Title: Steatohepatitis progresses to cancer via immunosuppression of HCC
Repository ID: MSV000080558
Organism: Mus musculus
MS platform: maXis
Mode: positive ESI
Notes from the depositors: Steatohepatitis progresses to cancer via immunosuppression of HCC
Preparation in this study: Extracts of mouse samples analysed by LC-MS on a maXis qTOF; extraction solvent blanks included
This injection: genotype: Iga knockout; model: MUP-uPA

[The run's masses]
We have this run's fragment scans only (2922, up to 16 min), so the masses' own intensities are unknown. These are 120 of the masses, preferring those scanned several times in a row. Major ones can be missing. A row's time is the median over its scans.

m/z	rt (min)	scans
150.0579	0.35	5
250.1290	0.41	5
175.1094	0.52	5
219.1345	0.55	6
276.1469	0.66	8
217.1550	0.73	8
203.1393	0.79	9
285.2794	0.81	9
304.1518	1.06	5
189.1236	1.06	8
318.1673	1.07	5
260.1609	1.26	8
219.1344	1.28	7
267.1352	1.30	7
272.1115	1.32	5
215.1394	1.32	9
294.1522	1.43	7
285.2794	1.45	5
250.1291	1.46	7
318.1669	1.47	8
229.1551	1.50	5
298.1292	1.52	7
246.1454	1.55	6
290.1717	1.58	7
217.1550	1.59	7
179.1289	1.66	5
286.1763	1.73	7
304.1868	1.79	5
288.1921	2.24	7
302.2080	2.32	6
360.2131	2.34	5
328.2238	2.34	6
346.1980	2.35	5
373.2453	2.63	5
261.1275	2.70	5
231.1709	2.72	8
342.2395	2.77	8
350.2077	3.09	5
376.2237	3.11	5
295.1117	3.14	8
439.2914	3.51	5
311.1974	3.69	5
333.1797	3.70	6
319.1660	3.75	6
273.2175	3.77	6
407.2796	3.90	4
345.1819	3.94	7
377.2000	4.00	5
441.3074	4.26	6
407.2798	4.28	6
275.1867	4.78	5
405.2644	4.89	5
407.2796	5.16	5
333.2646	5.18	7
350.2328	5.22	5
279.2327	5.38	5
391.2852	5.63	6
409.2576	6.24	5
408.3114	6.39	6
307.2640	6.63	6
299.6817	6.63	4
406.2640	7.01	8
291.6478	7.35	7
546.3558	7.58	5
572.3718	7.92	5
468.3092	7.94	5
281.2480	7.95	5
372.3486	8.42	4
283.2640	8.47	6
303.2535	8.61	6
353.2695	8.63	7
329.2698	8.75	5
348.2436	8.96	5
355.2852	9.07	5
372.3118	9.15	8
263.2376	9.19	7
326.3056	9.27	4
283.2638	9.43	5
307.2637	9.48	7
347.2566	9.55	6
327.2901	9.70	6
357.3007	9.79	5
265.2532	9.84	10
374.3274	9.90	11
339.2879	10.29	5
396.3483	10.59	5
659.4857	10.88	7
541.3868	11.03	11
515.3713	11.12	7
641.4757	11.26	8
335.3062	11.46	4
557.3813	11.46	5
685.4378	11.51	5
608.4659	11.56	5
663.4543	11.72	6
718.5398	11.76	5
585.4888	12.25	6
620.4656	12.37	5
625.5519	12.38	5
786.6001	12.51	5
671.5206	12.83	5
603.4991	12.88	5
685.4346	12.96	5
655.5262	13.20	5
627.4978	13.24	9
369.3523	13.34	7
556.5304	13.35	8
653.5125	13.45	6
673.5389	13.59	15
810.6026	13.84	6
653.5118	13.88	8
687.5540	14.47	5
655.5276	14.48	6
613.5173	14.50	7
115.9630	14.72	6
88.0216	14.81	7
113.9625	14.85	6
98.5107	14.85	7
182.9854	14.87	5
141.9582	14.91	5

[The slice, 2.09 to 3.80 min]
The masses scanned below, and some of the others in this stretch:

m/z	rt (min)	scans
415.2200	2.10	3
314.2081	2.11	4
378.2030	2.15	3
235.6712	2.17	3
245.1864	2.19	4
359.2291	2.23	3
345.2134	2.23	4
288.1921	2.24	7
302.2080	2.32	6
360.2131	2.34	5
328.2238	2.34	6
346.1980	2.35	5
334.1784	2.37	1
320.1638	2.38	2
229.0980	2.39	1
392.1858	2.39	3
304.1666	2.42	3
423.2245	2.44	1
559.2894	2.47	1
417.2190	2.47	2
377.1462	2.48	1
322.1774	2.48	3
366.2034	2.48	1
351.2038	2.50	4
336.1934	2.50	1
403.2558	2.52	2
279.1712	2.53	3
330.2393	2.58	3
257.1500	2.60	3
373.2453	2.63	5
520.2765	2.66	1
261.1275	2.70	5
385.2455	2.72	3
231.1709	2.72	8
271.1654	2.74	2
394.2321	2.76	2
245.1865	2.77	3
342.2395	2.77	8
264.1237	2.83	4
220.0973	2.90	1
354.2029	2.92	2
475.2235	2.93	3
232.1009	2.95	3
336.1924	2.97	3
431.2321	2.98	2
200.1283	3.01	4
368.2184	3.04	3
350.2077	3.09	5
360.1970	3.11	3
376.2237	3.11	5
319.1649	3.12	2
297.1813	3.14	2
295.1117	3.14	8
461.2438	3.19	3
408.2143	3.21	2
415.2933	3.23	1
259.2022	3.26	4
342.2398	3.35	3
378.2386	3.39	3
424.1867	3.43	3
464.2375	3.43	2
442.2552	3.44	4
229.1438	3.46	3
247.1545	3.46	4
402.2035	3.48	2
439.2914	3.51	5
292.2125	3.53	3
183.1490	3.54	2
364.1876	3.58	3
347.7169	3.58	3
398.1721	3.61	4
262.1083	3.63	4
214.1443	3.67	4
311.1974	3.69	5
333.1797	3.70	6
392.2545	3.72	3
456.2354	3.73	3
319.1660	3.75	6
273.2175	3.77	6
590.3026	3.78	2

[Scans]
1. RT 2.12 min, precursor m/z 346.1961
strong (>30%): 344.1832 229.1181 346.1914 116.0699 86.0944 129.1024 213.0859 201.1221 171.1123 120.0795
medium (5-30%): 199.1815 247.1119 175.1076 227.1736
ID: Fragments with one fitting formula: 129.1024 C6H13N2O+, 116.0699 C5H10NO2+. No formula scored well. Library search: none.

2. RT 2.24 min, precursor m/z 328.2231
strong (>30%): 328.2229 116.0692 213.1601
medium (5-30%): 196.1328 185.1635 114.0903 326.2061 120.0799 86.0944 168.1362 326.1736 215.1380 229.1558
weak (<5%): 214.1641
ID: Best ion formula, uncertain: C16H30N3O4+. A better scan would help confirm this.

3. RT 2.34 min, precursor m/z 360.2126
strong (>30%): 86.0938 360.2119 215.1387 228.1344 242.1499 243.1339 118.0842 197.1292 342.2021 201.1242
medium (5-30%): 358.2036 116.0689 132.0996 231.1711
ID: The ion is C16H30N3O6+. A better scan would help confirm this.

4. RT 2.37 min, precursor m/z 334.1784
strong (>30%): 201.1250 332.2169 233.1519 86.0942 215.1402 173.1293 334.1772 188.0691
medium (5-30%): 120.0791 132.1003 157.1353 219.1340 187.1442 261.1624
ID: No formula scored well. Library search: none.

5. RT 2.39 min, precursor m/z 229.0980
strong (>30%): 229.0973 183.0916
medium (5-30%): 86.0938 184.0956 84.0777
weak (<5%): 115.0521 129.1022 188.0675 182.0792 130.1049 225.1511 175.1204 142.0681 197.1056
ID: [M+H]+ of C13H12N2O2; best candidate, uncertain: CC1=NC(C(=O)O)Cc2c1[nH]c1ccccc21. A better scan would help confirm this.
Ranked candidates for C13H12N2O2 [M+H]+: CC1=NC(C(=O)O)Cc2c1[nH]c1ccccc21 (0.54); something else (0.46)
Assigned peaks: 183.0916 C12H11N2+ loss of CH2O2; 229.0973 precursor

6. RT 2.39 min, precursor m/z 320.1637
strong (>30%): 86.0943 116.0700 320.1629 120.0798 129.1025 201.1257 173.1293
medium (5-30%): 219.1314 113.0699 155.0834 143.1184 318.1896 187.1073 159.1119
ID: Best ion formula, uncertain: C13H26N3O4S+. A better scan would help confirm this.

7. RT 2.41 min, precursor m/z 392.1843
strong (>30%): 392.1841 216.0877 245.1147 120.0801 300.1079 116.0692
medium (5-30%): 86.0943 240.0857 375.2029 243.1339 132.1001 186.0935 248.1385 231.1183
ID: Fragments with one fitting formula: 120.0801 C8H10N+. Often a marker: 120.0801 (phenylalanine immonium); isomers are possible. No formula scored well. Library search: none.

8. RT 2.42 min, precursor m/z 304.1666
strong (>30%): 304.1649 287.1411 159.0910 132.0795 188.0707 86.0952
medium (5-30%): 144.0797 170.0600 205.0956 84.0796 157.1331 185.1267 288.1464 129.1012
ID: The ion is C16H22N3O3+. A better scan would help confirm this.

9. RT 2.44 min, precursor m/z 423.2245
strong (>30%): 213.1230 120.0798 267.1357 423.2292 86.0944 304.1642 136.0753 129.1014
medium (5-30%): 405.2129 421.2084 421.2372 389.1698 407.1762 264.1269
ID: Losses from the precursor: H2O to 405.2129. Fragments with one fitting formula: 136.0753 C8H10NO+. Often a marker: 136.0753 (tyrosine immonium); isomers are possible. No formula scored well. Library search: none.

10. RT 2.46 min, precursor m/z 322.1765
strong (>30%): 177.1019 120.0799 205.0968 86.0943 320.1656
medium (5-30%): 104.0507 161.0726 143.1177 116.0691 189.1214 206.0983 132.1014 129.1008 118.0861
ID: C16H24N3O4+; most likely C16H23N3O4 as [M+H]+. No structure assigned. A better scan would help confirm this.
Assigned peaks: 118.0861 C5H12NO2+; 120.0799 C8H10N+; 132.1014 C6H14NO2+; 143.1177 C7H15N2O+; 177.1019 C10H13N2O+; 205.0968 C11H13N2O2+

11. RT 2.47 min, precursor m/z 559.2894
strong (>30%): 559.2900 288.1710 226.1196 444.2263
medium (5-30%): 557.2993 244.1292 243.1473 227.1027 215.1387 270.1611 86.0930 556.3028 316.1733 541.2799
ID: No formula scored well. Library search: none.

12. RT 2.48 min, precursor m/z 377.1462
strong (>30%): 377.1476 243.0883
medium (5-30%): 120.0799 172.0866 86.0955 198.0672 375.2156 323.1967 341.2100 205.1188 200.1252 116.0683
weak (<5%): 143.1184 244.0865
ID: Fragments with one fitting formula: 172.0866 C10H10N3+, 120.0799 C8H10N+. Often a marker: 120.0799 (phenylalanine immonium); isomers are possible. Tentative formulas, best first: C17H21N4O6+ 0.30. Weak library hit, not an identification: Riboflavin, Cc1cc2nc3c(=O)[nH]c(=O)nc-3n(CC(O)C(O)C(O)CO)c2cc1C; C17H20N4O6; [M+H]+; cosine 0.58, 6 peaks.

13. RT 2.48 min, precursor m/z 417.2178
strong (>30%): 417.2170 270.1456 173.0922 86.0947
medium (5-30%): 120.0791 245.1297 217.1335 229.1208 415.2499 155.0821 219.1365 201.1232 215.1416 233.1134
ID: Fragments with one fitting formula: 173.0922 C7H13N2O3+. No formula scored well. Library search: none.

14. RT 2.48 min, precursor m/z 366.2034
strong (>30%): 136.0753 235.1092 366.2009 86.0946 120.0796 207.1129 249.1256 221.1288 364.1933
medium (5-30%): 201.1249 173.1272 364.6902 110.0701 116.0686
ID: Best ion formula, uncertain: C18H28N3O5+.
Ranked candidates for C18H27N3O5 [M+H]+: Ala-Tyr-Ile, CCC(C)C(NC(=O)C(Cc1ccc(O)cc1)NC(=O)C(C)N)C(=O)O (0.10); Tyr-Ala-Ile, CCC(C)C(NC(=O)C(C)NC(=O)C(N)Cc1ccc(O)cc1)C(=O)O (0.08); Tyr-Ala-Leu, CC(C)CC(NC(=O)C(C)NC(=O)C(N)Cc1ccc(O)cc1)C(=O)O (0.05); Ala-Tyr-Leu, CC(C)CC(NC(=O)C(Cc1ccc(O)cc1)NC(=O)C(C)N)C(=O)O (0.04); something else (0.73)
Assigned peaks: 110.0701 C5H8N3+; 136.0753 C8H10NO+; 201.1249 C12H15N3+•; 207.1129 C11H15N2O2+; 221.1288 C12H17N2O2+; 235.1092 C15H13N3+•; 249.1256 C16H15N3+•; 366.2009 precursor

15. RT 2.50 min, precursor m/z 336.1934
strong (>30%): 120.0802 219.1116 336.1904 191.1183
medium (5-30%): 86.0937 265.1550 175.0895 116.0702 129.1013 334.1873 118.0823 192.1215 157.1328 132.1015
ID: Best ion formula, uncertain: C17H26N3O4+.
Ranked candidates for C17H25N3O4 [M+H]+: Phe-Ala-Val, CC(NC(=O)C(N)Cc1ccccc1)C(=O)NC(C(=O)O)C(C)C (0.19); Ala-Phe-Val, CC(N)C(=O)NC(Cc1ccccc1)C(=O)NC(C(=O)O)C(C)C (0.07); something else (0.74)
Assigned peaks: 116.0702 C5H10NO2+; 120.0802 C8H10N+; 129.1013 C6H13N2O+; 132.1015 C6H14NO2+; 157.1328 C8H17N2O+; 191.1183 C11H15N2O+; 219.1116 C12H15N2O2+; 265.1550 C14H21N2O3+ loss of C3H5NO; 336.1904 precursor

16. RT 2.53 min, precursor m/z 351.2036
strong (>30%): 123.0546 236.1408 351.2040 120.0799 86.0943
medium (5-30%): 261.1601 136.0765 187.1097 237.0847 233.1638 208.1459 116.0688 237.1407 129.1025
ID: C17H27N4O4+; most likely C17H26N4O4 as [M+H]+. No structure assigned. A better scan would help confirm this.
Assigned peaks: 120.0799 C8H10N+; 123.0546 C6H7N2O+; 129.1025 C6H13N2O+; 187.1097 C11H13N3+•; 208.1459 C13H20O2+•; 233.1638 C14H21N2O+; 236.1408 C14H20O3+•; 261.1601 C15H21N2O2+ loss of C2H6N2O2; 351.2040 precursor

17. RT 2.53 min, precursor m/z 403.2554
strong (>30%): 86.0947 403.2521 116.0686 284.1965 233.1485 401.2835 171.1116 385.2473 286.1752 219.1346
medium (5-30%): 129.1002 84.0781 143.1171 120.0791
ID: Best ion formula, uncertain: C18H35N4O6+.

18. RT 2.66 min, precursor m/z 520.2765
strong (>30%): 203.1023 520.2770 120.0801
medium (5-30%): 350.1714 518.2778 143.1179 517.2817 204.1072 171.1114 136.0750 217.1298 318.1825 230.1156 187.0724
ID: C25H38N5O7+; most likely C25H37N5O7 as [M+H]+. No structure assigned. Class: Polypeptides.
Assigned peaks: 120.0801 C8H10N+; 136.0750 C8H10NO+; 143.1179 C7H15N2O+; 203.1023 C8H15N2O4+; 217.1298 C8H17N4O3+; 350.1714 C17H24N3O5+; 520.2770 precursor

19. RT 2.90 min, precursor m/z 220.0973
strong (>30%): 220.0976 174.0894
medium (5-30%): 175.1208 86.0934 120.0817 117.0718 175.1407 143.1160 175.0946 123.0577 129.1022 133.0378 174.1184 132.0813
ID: Best ion formula, uncertain: C12H14NO3+.

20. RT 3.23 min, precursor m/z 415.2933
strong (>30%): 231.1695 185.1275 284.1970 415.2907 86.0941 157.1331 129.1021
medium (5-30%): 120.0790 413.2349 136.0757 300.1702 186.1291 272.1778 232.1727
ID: C20H39N4O5+; most likely C20H38N4O5 as [M+H]+. No structure assigned.
Assigned peaks: 129.1021 C6H13N2O+; 136.0757 C8H10NO+; 157.1331 C8H17N2O+; 185.1275 C9H17N2O2+; 231.1695 C11H23N2O3+; 284.1970 C14H26N3O3+; 415.2907 precursor

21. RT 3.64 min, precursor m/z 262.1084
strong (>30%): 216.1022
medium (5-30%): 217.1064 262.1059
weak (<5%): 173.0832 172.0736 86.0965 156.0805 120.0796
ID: Best ion formula, uncertain: C14H16NO4+. A better scan would help confirm this.
Assigned peaks: 216.1022 C13H14NO2+ loss of CH2O2; 262.1059 precursor

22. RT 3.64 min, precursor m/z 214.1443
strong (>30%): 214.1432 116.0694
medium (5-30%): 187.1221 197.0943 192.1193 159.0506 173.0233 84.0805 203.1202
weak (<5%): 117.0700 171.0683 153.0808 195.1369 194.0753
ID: Best ion formula, uncertain: C11H20NO3+.

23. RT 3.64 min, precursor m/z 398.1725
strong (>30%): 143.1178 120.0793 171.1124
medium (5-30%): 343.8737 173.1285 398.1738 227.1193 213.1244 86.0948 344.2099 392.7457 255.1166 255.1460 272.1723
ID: Best ion formula, uncertain: C21H24N3O5+. A better scan would help confirm this.

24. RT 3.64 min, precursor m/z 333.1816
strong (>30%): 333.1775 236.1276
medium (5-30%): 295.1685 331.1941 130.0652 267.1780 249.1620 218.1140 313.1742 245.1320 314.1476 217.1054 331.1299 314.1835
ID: Losses from the precursor: HF to 313.1742. Fragments with one fitting formula: 130.0652 C9H8N+. Often a marker: 130.0652 (indole methylene); isomers are possible. No formula scored well. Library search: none.

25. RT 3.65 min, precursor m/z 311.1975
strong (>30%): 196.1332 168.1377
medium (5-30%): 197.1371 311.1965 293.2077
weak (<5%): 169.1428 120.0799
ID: C16H27N2O4+; most likely C16H26N2O4 as [M+H]+. No structure assigned.
Ranked candidates for C16H26N2O4 [M+H]+: CC(C)(C)CC(=O)N1CCCC1C(=O)N1CCC(C(=O)O)C1 (0.13); CCCCCC(=O)N1CCCC1C(=O)N1CCCC1C(=O)O (in silico) (0.06); something else (0.81)
Assigned peaks: 120.0799 C8H10N+; 168.1377 C10H18NO+; 196.1332 C11H18NO2+; 311.1965 precursor

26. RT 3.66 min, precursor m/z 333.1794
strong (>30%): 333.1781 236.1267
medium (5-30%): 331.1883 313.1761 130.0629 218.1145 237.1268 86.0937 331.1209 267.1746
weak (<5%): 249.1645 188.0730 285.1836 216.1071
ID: Comes out with scan 25, and the two masses fit one molecule, C16H26N2O4, as [M+H]+ there and [M+Na]+ here. That would make the ion C16H26N2NaO4+.

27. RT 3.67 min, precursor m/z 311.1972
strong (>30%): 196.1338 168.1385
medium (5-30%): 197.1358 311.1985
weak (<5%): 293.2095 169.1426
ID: C16H27N2O4+; most likely C16H26N2O4 as [M+H]+. No structure assigned. Class: Carboxylic acids and derivatives.
Ranked candidates for C16H26N2O4 [M+H]+: CC(C)(C)CC(=O)N1CCCC1C(=O)N1CCC(C(=O)O)C1 (0.13); CCCCCC(=O)N1CCCC1C(=O)N1CCCC1C(=O)O (in silico) (0.06); something else (0.81)
Assigned peaks: 168.1385 C10H18NO+; 196.1338 C11H18NO2+; 311.1985 precursor

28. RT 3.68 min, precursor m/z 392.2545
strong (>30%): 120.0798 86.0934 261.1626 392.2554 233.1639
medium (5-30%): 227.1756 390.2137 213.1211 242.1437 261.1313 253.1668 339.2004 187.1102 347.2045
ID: Best ion formula, uncertain: C21H34N3O4+.
Ranked candidates for C21H33N3O4 [M+H]+: Leu-Phe-Leu, CC(C)CC(N)C(=O)NC(Cc1ccccc1)C(=O)NC(CC(C)C)C(=O)O (0.05); Phe-Ile-Leu, CCC(C)C(NC(=O)C(N)Cc1ccccc1)C(=O)NC(CC(C)C)C(=O)O (0.04); Ile-Phe-Leu, CCC(C)C(N)C(=O)NC(Cc1ccccc1)C(=O)NC(CC(C)C)C(=O)O (0.04); Ile-Phe-Ile, CCC(C)C(N)C(=O)NC(Cc1ccccc1)C(=O)NC(C(=O)O)C(C)CC (0.04); Phe-Leu-Leu, CC(C)CC(NC(=O)C(CC(C)C)NC(=O)C(N)Cc1ccccc1)C(=O)O (0.04); something else (0.79)
Assigned peaks: 120.0798 C8H10N+; 187.1102 C11H13N3+•; 227.1756 C12H23N2O2+; 233.1639 C14H21N2O+; 253.1668 C14H23NO3+•; 261.1626 C20H21+; 392.2554 precursor

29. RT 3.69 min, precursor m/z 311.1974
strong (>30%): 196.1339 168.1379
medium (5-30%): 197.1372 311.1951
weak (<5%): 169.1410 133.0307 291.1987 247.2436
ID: C16H27N2O4+; most likely C16H26N2O4 as [M+H]+. No structure assigned. A better scan would help confirm this.
Assigned peaks: 168.1379 C10H18NO+; 196.1339 C11H18NO2+; 311.1951 precursor

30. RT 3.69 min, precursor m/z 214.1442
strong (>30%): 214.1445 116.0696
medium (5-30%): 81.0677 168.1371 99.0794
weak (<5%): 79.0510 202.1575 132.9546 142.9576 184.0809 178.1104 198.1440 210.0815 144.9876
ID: C11H20NO3+; most likely C11H19NO3 as [M+H]+. No structure assigned. A better scan would help confirm this.
Ranked candidates for C11H19NO3 [M+H]+: 1-hexanoylpyrrolidine-2-carboxylic acid, CCCCCC(=O)N1CCCC1C(=O)O (0.11); something else (0.89)
Assigned peaks: 99.0794 C6H11O+; 116.0696 C5H10NO2+ loss of C6H10O; 168.1371 C10H18NO+ loss of CH2O2; 214.1445 precursor

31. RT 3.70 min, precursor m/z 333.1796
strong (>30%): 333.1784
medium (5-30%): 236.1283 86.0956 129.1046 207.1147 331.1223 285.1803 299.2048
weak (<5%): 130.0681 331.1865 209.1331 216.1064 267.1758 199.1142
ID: Elutes with scan 25, and together they fit one molecule, C16H26N2O4, as [M+H]+ there and [M+Na]+ here. The ion is then C16H26N2NaO4+.

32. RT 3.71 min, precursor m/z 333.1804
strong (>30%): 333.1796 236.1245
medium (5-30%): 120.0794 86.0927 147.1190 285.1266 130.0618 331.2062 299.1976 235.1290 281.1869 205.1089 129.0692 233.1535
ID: Comes out with scan 25, and the two masses fit one molecule, C16H26N2O4, as [M+H]+ there and [M+Na]+ here. That would make the ion C16H26N2NaO4+.

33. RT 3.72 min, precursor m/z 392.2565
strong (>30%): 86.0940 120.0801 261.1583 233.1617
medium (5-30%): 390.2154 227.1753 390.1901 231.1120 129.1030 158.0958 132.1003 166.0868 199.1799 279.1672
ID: The ion is C21H34N3O4+. A better scan would help confirm this.
Assigned peaks: 120.0801 C8H10N+; 129.1030 C6H13N2O+; 158.0958 C11H12N+; 166.0868 C9H12NO2+; 199.1799 C11H23N2O+; 227.1753 C12H23N2O2+; 231.1120 C13H15N2O2+; 261.1583 C15H21N2O2+

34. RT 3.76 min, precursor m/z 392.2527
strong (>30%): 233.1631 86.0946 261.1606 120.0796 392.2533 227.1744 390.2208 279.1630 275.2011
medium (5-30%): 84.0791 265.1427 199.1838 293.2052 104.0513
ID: No formula scored well. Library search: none.

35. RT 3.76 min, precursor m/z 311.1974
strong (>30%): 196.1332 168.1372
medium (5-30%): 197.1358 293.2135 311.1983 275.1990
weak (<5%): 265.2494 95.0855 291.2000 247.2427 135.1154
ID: C16H27N2O4+; most likely C16H26N2O4 as [M+H]+. No structure assigned. A better scan would help confirm this.
Assigned peaks: 95.0855 C7H11+; 168.1372 C10H18NO+; 196.1332 C11H18NO2+; 311.1983 precursor

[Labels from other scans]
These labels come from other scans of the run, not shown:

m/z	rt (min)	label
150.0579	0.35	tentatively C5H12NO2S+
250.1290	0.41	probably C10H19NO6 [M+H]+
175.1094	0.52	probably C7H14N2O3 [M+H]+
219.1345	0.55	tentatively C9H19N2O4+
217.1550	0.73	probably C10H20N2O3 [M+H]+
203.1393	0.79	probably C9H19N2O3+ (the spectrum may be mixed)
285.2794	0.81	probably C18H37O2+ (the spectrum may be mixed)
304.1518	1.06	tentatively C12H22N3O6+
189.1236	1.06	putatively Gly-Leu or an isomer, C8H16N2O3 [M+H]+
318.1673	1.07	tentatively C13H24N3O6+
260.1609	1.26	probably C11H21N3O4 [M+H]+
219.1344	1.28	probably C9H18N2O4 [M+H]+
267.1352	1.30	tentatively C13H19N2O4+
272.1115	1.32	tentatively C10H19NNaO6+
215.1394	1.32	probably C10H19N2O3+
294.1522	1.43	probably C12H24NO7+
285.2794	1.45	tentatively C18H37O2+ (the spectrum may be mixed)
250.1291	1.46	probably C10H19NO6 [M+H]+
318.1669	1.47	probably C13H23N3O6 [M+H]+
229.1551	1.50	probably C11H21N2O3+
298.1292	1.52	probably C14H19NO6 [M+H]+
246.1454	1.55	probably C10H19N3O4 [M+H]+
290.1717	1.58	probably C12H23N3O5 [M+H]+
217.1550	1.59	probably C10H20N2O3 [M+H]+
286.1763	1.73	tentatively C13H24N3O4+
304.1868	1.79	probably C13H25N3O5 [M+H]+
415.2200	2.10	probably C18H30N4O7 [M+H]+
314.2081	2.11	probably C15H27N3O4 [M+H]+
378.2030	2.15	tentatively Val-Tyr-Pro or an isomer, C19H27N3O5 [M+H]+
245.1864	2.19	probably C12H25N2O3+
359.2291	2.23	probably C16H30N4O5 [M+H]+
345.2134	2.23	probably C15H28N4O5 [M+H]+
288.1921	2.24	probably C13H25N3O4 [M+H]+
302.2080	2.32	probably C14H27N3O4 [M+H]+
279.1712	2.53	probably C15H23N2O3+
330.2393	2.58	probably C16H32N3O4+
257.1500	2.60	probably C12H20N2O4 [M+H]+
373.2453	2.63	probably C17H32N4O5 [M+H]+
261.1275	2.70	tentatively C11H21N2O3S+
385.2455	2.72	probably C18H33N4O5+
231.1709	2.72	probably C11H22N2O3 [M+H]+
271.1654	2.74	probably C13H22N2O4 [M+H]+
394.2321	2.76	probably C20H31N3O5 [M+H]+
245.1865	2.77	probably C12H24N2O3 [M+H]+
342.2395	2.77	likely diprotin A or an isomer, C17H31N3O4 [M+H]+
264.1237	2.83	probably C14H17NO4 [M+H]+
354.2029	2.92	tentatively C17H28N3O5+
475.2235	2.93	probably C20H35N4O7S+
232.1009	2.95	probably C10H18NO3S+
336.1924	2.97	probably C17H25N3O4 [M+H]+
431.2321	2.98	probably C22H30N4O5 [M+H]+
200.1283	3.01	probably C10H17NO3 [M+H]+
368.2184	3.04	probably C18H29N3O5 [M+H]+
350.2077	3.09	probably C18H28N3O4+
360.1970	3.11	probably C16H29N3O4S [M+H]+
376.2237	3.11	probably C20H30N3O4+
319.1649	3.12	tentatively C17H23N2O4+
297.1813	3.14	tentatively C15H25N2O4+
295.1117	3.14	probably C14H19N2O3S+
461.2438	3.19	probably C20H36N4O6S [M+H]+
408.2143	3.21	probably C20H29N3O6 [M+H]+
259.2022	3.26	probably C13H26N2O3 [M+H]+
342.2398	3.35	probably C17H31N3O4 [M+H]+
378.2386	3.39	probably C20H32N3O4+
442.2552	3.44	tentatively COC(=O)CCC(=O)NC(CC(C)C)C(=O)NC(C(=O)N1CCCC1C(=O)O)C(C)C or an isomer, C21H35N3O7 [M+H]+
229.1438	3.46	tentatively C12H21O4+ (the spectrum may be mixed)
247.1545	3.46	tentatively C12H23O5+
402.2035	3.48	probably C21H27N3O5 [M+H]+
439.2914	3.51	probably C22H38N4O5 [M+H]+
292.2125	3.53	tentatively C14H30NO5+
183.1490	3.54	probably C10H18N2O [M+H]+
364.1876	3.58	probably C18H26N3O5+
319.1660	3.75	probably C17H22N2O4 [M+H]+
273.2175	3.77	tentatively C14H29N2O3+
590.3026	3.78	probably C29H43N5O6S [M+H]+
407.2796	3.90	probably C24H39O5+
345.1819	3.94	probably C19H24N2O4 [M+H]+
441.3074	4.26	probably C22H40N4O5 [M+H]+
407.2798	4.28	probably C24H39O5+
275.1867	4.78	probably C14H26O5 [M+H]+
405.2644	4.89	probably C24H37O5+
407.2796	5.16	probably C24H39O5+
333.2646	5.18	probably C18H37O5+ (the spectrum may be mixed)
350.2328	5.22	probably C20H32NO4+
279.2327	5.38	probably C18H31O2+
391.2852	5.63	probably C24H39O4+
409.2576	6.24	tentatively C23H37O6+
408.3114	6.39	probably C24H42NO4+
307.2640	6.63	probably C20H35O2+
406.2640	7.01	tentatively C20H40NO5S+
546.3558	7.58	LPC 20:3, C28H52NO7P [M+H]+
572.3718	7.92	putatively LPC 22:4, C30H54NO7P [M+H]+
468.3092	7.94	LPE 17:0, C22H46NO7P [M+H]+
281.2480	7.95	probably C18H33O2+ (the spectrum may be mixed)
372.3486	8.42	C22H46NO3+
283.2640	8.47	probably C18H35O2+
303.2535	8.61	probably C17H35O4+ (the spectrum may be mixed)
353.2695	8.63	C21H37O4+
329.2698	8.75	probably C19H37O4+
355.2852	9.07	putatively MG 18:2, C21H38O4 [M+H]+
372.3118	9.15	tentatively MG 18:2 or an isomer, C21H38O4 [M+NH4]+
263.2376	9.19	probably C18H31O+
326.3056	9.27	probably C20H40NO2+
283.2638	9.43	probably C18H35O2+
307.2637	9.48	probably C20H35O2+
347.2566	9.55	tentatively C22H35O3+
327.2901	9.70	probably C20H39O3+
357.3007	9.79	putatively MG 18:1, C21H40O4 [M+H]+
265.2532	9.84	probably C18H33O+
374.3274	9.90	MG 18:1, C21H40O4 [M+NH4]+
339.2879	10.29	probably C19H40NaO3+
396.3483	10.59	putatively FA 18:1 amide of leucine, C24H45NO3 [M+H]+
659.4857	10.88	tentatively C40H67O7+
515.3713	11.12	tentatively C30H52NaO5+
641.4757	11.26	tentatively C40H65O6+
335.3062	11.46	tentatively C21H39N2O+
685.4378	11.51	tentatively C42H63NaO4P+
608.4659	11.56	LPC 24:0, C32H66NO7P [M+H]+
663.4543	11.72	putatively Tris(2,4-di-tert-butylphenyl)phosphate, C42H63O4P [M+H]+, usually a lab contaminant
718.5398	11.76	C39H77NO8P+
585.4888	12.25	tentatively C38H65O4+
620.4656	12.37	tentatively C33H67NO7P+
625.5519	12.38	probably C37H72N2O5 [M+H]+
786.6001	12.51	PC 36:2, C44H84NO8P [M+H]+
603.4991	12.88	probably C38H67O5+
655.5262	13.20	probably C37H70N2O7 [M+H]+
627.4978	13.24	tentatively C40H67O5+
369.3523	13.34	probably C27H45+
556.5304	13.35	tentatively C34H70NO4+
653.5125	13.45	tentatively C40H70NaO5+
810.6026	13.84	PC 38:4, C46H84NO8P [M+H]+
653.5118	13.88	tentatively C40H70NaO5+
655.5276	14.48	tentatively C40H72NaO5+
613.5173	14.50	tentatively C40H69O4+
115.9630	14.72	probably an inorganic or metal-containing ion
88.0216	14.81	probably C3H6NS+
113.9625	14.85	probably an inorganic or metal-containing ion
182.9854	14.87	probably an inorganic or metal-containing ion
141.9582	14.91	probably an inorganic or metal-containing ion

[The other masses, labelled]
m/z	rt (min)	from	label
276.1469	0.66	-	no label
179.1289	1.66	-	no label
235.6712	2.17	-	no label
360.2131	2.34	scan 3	probably C16H30N3O6+
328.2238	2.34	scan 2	tentatively C16H30N3O4+
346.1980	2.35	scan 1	no label
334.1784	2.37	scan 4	no label
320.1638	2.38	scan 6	tentatively C13H26N3O4S+
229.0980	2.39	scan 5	tentatively CC1=NC(C(=O)O)Cc2c1[nH]c1ccccc21, C13H12N2O2 [M+H]+
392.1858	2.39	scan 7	no label
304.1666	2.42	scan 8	probably C16H22N3O3+
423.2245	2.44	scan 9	no label
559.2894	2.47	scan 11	no label
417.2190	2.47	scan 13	no label
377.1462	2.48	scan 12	no label
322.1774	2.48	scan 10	probably C16H23N3O4 [M+H]+
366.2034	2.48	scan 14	tentatively C18H28N3O5+
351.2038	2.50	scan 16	probably C17H26N4O4 [M+H]+
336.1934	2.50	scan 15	tentatively C17H26N3O4+
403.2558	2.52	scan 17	tentatively C18H35N4O6+
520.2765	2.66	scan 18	probably C25H37N5O7 [M+H]+
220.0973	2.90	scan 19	tentatively C12H14NO3+
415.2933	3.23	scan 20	probably C20H38N4O5 [M+H]+
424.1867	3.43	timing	probably [M+Na]+ of the molecule that gives 402.2035 (C21H27N3O5)
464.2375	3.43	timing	probably [M+Na]+ of the molecule that gives 442.2552 (C21H35N3O7)
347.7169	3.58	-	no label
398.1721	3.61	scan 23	tentatively C21H24N3O5+
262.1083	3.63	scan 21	tentatively C14H16NO4+
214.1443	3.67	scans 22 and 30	probably C11H19NO3 [M+H]+
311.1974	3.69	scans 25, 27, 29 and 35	probably C16H26N2O4 [M+H]+
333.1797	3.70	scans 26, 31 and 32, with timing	probably [M+Na]+ of the molecule that gives 311.1974 (C16H26N2O4)
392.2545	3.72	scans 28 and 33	tentatively C21H34N3O4+
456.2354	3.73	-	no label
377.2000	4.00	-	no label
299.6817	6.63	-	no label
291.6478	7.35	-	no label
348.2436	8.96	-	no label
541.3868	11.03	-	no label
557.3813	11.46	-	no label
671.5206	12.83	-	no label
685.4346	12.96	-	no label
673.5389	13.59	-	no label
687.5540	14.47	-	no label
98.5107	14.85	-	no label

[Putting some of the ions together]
- At 3.44 min, 2 masses probably come from one molecule, tentatively COC(=O)CCC(=O)NC(CC(C)C)C(=O)NC(C(=O)N1CCCC1C(=O)O)C(C)C or an isomer (C21H35N3O7): 442.2552 [M+H]+ and 464.2375 [M+Na]+.
- At 3.48 min, 2 masses probably come from one molecule, C21H27N3O5: 402.2035 [M+H]+ and 424.1867 [M+Na]+.
- At 3.69 min, 2 masses probably come from one molecule, C16H26N2O4: 311.1974 [M+H]+ and 333.1797 [M+Na]+.